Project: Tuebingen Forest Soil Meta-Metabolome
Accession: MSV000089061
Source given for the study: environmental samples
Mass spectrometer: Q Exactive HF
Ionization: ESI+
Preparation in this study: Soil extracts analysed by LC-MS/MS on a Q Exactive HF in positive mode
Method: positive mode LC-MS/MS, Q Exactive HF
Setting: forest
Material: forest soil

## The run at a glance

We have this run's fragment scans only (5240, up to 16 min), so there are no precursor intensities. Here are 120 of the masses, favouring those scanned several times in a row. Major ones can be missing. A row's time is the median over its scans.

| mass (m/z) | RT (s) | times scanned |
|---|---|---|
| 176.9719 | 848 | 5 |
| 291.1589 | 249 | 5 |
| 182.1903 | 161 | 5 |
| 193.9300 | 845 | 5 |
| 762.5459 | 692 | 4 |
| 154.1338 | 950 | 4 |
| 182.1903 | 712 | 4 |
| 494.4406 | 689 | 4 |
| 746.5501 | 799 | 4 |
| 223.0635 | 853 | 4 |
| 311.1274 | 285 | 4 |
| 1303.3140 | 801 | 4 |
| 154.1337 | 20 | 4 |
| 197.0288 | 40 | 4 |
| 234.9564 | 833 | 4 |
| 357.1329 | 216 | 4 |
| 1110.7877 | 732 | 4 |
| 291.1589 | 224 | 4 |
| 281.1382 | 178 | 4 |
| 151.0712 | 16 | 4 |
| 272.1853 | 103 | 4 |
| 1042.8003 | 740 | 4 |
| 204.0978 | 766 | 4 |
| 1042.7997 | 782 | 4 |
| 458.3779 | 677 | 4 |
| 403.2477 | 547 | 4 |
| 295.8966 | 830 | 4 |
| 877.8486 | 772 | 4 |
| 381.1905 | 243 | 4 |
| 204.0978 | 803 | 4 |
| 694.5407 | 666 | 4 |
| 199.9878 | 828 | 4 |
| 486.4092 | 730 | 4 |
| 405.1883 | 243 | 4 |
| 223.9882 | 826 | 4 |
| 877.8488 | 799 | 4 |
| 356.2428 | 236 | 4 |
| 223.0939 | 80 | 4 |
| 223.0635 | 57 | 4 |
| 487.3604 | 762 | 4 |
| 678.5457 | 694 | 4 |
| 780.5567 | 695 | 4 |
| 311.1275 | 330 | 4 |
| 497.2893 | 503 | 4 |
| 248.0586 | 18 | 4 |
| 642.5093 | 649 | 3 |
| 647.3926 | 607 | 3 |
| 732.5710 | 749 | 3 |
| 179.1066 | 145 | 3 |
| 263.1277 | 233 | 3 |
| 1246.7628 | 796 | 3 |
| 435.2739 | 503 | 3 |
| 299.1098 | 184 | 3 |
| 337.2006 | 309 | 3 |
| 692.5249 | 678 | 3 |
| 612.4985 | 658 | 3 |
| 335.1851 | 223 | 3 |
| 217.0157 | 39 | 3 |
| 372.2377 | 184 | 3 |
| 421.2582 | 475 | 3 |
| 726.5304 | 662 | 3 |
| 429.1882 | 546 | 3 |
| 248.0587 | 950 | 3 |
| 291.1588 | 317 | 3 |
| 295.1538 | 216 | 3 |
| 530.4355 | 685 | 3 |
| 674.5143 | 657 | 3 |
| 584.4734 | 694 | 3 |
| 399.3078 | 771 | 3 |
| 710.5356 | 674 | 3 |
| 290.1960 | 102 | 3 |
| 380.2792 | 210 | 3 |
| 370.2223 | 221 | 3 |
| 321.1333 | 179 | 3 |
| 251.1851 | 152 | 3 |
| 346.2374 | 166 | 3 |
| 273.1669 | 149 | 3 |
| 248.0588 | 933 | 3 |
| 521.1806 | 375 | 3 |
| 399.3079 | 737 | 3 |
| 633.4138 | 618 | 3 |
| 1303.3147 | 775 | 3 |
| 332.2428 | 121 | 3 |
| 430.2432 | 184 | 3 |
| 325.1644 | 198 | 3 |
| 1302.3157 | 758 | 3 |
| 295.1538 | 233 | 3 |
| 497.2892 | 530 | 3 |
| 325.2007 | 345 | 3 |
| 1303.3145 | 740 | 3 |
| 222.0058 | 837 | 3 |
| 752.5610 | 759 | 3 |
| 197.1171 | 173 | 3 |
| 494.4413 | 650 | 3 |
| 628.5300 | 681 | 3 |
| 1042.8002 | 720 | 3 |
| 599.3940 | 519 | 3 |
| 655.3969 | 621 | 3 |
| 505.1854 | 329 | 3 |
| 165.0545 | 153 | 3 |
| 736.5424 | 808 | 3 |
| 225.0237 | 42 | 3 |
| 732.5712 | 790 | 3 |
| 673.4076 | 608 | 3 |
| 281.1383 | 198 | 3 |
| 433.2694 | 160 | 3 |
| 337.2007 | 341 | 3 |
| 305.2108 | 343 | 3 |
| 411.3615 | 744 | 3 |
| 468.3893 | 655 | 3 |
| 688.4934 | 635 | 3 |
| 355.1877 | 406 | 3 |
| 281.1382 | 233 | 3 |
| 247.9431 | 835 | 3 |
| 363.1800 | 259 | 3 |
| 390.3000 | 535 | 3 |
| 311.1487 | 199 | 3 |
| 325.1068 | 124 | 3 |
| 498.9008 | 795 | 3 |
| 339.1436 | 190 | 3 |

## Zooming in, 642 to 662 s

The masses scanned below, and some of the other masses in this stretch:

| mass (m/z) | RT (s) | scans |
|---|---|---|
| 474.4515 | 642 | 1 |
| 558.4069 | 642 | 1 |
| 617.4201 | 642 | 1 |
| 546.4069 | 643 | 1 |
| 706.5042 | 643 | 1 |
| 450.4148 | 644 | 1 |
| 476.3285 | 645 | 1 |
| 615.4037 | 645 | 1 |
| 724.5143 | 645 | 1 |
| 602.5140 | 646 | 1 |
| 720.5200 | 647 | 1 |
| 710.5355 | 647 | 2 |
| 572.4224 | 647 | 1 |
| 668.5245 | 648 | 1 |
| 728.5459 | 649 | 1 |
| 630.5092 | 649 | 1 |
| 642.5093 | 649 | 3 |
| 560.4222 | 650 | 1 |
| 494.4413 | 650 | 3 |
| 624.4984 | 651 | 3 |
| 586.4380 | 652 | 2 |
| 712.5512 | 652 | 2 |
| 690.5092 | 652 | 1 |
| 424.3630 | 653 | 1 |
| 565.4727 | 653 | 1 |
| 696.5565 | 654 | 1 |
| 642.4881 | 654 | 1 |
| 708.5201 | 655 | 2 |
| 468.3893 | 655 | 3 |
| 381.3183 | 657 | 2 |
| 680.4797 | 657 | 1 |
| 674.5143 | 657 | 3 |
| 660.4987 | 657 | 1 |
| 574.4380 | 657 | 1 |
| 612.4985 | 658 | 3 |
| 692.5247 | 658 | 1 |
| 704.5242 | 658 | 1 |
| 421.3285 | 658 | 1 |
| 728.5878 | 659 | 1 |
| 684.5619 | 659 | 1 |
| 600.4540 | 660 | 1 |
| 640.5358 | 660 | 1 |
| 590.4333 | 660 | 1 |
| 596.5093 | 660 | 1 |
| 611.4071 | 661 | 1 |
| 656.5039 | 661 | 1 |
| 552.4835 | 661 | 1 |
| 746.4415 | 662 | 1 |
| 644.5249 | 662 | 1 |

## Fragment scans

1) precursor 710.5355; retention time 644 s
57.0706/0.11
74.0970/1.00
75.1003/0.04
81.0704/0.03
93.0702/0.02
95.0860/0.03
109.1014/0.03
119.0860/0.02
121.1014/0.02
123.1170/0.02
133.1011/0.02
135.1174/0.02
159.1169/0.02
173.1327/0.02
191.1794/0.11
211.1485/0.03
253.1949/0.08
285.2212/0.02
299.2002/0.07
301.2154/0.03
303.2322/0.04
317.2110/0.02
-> Best ion formula, uncertain: C44H72NO6+. Confidence 0.59.
Peak assignments:
- 299.2002 = C20H27O2+
- 253.1949 = C19H25+
- 191.1794 = C14H23+
- 57.0706 = C4H9+

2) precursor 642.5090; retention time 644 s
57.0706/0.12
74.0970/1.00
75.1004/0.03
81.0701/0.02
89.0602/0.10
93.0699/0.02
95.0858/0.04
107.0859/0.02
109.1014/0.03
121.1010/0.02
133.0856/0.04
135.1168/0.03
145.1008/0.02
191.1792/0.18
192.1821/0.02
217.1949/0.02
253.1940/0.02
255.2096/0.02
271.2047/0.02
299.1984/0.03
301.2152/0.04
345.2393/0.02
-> Ion formula C40H68NO5+; adduct and structure open. Confidence 0.97.
Peak assignments:
- 191.1792 = C14H23+
- 57.0706 = C4H9+

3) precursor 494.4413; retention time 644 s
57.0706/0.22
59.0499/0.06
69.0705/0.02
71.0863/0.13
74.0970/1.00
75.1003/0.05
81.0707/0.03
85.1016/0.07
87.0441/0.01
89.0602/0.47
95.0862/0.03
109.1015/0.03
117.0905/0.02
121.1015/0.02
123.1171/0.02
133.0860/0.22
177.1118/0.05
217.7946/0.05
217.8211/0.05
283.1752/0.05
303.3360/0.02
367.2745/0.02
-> Best ion formula, uncertain: C27H60NO6+. Confidence 0.81.
Peak assignments:
- 85.1016 = C6H13+
- 71.0863 = C5H11+
- 59.0499 = C3H7O+
- 57.0706 = C4H9+

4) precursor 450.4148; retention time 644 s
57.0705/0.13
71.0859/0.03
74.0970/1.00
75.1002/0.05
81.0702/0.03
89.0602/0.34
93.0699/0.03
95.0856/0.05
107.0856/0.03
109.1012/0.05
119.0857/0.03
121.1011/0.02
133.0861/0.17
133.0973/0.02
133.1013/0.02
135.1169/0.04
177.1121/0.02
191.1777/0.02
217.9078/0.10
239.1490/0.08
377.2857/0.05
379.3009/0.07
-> Best ion formula, uncertain: C25H56NO5+. Confidence 0.66.
Peak assignments:
- 109.1012 = C8H13+
- 95.0856 = C7H11+
- 57.0705 = C4H9+

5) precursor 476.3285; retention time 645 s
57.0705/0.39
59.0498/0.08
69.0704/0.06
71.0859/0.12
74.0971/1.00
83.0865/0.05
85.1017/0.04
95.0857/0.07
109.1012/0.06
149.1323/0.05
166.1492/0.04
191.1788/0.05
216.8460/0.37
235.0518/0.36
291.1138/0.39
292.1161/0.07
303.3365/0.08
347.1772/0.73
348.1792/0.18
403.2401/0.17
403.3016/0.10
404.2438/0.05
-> Best ion formula, uncertain: C28H47NO3P+. Another ion of the same compound would help confirm this. Confidence 0.88.
Peak assignments:
- 403.2401 = C24H36O3P+
- 347.1772 = C20H28O3P+
- 291.1138 = C16H20O3P+
- 235.0518 = C12H12O3P+
- 191.1788 = C14H23+
- 149.1323 = C11H17+
- 109.1012 = C8H13+
- 95.0857 = C7H11+
- 85.1017 = C6H13+
- 83.0865 = C6H11+
- 71.0859 = C5H11+
- 69.0704 = C5H9+
- 57.0705 = C4H9+

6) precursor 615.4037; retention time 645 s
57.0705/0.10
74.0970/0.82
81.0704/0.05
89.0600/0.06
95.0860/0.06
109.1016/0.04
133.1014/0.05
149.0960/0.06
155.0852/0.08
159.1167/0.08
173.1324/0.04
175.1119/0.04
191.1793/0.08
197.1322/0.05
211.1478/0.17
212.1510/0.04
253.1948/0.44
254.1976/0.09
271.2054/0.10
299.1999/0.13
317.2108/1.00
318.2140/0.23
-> Low-mass fragments fit 95.0860 C7H11+, 89.0600 C4H9O2+, 74.0970 C4H12N+.

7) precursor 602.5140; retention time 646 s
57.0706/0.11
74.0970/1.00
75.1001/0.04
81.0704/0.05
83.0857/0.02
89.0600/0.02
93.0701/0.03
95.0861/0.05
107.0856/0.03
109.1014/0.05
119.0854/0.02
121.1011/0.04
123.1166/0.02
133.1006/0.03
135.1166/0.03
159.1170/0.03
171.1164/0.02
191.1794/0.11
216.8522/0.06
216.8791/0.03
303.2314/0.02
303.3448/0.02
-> Ion formula C38H68NO4+; adduct and structure open. Confidence 0.99.
Peak assignments:
- 191.1794 = C14H23+
- 109.1014 = C8H13+
- 95.0861 = C7H11+
- 81.0704 = C6H9+
- 57.0706 = C4H9+

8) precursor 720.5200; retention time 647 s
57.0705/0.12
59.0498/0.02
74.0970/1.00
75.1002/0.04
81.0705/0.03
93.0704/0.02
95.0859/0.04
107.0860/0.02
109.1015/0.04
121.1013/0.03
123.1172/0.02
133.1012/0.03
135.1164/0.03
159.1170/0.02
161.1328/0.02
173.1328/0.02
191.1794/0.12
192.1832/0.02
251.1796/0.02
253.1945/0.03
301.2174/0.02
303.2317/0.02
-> Tentative formulas, best first: C45H70NO6+, score 0.44. Low-mass fragments fit 74.0970 C4H12N+.

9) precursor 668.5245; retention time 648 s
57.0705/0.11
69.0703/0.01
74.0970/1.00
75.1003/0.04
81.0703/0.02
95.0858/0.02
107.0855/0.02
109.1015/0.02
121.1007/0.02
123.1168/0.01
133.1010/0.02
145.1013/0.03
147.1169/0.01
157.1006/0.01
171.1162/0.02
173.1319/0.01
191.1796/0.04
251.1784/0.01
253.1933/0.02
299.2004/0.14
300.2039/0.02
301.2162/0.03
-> Tentative formulas, best first: C42H70NO5+, score 0.82. If C42H70NO5+: fragment formulas: 299.2004 C20H27O2+, 191.1796 C14H23+, 57.0705 C4H9+.

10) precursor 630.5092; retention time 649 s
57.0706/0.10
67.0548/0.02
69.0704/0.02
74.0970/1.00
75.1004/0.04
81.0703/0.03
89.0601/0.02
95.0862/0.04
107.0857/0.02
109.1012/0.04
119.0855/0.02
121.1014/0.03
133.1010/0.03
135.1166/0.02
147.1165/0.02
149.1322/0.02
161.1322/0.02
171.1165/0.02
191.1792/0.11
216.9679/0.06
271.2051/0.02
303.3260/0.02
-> Ion formula C39H68NO5+; adduct and structure open. Confidence 0.99.
Peak assignments:
- 191.1792 = C14H23+
- 95.0862 = C7H11+
- 57.0706 = C4H9+

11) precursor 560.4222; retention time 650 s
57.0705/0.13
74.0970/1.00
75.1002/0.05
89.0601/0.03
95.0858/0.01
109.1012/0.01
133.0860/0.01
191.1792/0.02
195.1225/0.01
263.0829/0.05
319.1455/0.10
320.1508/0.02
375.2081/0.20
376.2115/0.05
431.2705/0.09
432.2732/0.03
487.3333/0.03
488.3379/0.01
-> Tentative formulas, best first: C34H59NO3P+, score 0.20. Low-mass fragments fit 74.0970 C4H12N+.

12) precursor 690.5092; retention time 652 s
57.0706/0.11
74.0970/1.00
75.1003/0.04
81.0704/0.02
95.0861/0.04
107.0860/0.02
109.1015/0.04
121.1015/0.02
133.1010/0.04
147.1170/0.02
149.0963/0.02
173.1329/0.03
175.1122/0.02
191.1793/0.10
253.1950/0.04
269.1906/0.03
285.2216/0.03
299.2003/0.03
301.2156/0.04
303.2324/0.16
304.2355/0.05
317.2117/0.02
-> Best ion formula, uncertain: C44H68NO5+. Confidence 0.84.
Peak assignments:
- 303.2324 = C20H31O2+
- 301.2156 = C20H29O2+
- 253.1950 = C19H25+
- 191.1793 = C14H23+
- 109.1015 = C8H13+
- 57.0706 = C4H9+

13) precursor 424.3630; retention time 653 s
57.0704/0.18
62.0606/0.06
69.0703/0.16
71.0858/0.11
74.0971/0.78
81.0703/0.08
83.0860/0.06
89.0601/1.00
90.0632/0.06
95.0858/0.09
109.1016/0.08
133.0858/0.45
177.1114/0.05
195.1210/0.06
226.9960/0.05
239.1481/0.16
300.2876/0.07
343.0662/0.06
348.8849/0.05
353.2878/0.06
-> Ion formula C22H50NO6+; adduct and structure open. Confidence 0.98.
Peak assignments:
- 109.1016 = C8H13+
- 95.0858 = C7H11+
- 83.0860 = C6H11+
- 81.0703 = C6H9+
- 71.0858 = C5H11+
- 69.0703 = C5H9+
- 57.0704 = C4H9+

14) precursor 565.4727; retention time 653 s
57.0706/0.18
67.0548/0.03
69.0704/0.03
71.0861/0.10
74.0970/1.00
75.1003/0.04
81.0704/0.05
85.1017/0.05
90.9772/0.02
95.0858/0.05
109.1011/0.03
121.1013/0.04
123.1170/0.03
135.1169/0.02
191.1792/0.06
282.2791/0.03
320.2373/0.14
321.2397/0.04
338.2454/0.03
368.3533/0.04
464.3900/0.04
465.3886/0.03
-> Tentative formulas, best first: C37H61N2O2+, score 0.62. The first would be C37H60N2O2 as [M+H]+. If C37H61N2O2+: fragments: 368.3533 C23H46NO2+, 320.2373 C23H30N+, 191.1792 C14H23+, 95.0858 C7H11+, 85.1017 C6H13+, 81.0704 C6H9+, 74.0970 C4H12N+, 71.0861 C5H11+, 57.0706 C4H9+.

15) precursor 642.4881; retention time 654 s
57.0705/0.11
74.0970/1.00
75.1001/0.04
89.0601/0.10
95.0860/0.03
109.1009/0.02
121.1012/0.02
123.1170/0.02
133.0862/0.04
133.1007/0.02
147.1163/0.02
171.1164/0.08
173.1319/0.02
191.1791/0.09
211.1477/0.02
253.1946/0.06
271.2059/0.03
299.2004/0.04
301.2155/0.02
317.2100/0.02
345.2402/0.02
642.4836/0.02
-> Low-mass fragments fit 89.0601 C4H9O2+, 74.0970 C4H12N+.

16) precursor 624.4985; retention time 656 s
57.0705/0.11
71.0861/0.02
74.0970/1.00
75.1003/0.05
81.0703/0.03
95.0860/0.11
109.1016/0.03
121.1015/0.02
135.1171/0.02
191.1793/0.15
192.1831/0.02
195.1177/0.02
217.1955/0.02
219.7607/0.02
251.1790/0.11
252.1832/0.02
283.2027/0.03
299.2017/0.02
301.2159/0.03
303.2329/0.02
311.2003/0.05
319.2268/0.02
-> Ion formula C40H66NO4+; adduct and structure open. Confidence 0.98.
Peak assignments:
- 311.2003 = C21H27O2+
- 251.1790 = C19H23+
- 191.1793 = C14H23+
- 95.0860 = C7H11+
- 57.0705 = C4H9+

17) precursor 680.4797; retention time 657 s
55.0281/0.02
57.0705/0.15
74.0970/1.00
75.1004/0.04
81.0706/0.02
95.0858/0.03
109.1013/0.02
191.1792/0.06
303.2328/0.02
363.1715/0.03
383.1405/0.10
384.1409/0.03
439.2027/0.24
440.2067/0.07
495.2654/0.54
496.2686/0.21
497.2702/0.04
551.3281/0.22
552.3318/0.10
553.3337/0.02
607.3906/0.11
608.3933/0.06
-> Best ion formula, uncertain: C42H67NO4P+. Confidence 0.68.
Peak assignments:
- 607.3906 = C38H56O4P+
- 551.3281 = C34H48O4P+
- 495.2654 = C30H40O4P+
- 439.2027 = C26H32O4P+
- 383.1405 = C22H24O4P+
- 191.1792 = C14H23+
- 57.0705 = C4H9+

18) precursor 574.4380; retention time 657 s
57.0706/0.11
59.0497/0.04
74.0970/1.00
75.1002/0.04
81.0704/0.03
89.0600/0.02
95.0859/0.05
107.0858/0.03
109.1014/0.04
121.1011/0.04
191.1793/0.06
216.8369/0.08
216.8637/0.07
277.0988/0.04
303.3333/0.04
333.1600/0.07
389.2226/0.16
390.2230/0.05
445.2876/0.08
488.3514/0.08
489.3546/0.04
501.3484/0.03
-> Tentative formulas, best first: C35H61NO3P+, score 0.12. Low-mass fragments fit 95.0859 C7H11+, 74.0970 C4H12N+.

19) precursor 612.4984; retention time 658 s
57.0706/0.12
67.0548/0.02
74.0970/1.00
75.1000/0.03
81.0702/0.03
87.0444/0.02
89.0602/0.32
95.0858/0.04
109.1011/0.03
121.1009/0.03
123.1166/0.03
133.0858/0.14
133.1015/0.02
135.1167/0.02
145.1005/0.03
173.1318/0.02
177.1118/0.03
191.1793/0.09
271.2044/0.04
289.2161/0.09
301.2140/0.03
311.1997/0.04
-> Ion formula C39H66NO4+; adduct and structure open. Confidence 0.98.
Peak assignments:
- 289.2161 = C19H29O2+
- 191.1793 = C14H23+
- 95.0858 = C7H11+
- 57.0706 = C4H9+

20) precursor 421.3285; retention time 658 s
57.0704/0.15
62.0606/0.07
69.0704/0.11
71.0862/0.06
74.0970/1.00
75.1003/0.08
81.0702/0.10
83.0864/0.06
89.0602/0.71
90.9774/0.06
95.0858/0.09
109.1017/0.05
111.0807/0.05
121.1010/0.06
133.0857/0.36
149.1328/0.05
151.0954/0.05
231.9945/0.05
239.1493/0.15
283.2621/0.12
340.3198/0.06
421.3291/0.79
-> Best ion formula, uncertain: C24H46NaO4+. Another ion of the same compound would help confirm this. Confidence 0.84.
Peak assignments:
- 421.3291 = C24H46NaO4+ precursor
- 149.1328 = C11H17+
- 111.0807 = C7H11O+
- 109.1017 = C8H13+
- 95.0858 = C7H11+
- 83.0864 = C6H11+
- 81.0702 = C6H9+
- 71.0862 = C5H11+
- 69.0704 = C5H9+
- 57.0704 = C4H9+

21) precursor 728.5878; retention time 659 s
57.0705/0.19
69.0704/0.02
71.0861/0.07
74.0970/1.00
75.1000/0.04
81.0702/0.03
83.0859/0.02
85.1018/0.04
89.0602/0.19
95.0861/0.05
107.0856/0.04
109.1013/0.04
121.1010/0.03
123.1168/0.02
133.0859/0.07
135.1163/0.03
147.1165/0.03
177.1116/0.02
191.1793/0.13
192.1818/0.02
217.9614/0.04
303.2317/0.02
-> Ion formula C38H82NO11+; adduct and structure open. Confidence 0.91. Class: Organooxygen compounds. A better scan would help confirm this.
Peak assignments:
- 191.1793 = C14H23+
- 109.1013 = C8H13+
- 95.0861 = C7H11+
- 85.1018 = C6H13+
- 71.0861 = C5H11+
- 57.0705 = C4H9+

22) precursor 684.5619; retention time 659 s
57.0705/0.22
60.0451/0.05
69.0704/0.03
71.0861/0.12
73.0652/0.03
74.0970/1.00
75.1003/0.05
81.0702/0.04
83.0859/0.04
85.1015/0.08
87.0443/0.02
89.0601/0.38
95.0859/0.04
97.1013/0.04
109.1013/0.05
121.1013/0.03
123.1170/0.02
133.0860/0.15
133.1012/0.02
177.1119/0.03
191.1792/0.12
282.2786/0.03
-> Ion formula C36H78NO10+; adduct and structure open. Confidence 0.99. Class: Organooxygen compounds.
Peak assignments:
- 191.1792 = C14H23+
- 109.1013 = C8H13+
- 97.1013 = C7H13+
- 85.1015 = C6H13+
- 71.0861 = C5H11+
- 57.0705 = C4H9+

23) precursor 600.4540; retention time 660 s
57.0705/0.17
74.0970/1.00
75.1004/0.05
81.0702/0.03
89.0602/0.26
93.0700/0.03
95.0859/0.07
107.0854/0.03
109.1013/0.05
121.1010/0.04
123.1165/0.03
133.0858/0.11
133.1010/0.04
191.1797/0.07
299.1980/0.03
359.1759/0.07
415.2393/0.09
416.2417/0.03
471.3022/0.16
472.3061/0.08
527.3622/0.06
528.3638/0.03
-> Low-mass fragments fit 95.0859 C7H11+, 89.0602 C4H9O2+.

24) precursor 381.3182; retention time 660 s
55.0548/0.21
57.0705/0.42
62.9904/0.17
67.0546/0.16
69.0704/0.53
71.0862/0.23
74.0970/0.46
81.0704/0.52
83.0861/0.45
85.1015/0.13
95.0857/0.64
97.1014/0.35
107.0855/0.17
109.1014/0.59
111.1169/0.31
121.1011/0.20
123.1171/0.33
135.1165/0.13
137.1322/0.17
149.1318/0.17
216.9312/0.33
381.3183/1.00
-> Low-mass fragments fit 137.1322 C10H17+, 123.1171 C9H15+, 111.1169 C8H15+, 109.1014 C8H13+, 107.0855 C8H11+, 97.1014 C7H13+, 95.0857 C7H11+, 85.1015 C6H13+, 83.0861 C6H11+, 81.0704 C6H9+, 74.0970 C4H12N+, 67.0546 C5H7+.

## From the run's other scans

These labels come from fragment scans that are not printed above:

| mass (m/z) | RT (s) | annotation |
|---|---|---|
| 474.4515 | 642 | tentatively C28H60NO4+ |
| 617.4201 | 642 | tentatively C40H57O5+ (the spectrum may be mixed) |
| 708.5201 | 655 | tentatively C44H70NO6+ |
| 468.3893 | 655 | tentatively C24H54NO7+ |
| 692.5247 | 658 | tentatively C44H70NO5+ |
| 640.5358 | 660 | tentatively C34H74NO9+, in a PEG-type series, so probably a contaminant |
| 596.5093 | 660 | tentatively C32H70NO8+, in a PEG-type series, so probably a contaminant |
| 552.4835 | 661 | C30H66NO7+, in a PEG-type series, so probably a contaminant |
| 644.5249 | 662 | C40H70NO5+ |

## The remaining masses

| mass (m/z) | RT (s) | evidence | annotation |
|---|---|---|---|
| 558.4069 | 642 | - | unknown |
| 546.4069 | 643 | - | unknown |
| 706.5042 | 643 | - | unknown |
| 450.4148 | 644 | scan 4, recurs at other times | tentatively C25H56NO5+ (perhaps background, or a peak's tail) |
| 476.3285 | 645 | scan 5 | tentatively C28H47NO3P+ |
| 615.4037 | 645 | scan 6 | unknown |
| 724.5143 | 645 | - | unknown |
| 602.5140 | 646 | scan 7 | C38H68NO4+ |
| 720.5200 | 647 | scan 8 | unknown |
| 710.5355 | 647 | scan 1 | tentatively C44H72NO6+ |
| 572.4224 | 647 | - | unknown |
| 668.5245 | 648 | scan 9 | unknown |
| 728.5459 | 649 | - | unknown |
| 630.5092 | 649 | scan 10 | C39H68NO5+ |
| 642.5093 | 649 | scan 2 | C40H68NO5+ |
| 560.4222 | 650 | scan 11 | unknown |
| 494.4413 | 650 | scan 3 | tentatively C27H60NO6+ |
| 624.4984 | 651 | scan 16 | C40H66NO4+ |
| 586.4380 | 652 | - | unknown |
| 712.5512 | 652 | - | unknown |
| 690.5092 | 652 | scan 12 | tentatively C44H68NO5+ |
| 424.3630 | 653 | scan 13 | C22H50NO6+ |
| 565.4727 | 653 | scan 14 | unknown |
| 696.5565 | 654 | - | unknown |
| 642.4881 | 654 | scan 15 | unknown |
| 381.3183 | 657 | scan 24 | unknown |
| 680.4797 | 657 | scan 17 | tentatively C42H67NO4P+ |
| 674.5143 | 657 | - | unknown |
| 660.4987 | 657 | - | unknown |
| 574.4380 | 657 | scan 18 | unknown |
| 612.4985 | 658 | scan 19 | C39H66NO4+ |
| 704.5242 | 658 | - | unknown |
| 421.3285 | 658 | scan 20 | tentatively C24H46NaO4+ |
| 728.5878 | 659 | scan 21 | probably C38H82NO11+, in a PEG-type series, so probably a contaminant |
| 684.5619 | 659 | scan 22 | C36H78NO10+, in a PEG-type series, so probably a contaminant |
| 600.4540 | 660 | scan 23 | unknown |
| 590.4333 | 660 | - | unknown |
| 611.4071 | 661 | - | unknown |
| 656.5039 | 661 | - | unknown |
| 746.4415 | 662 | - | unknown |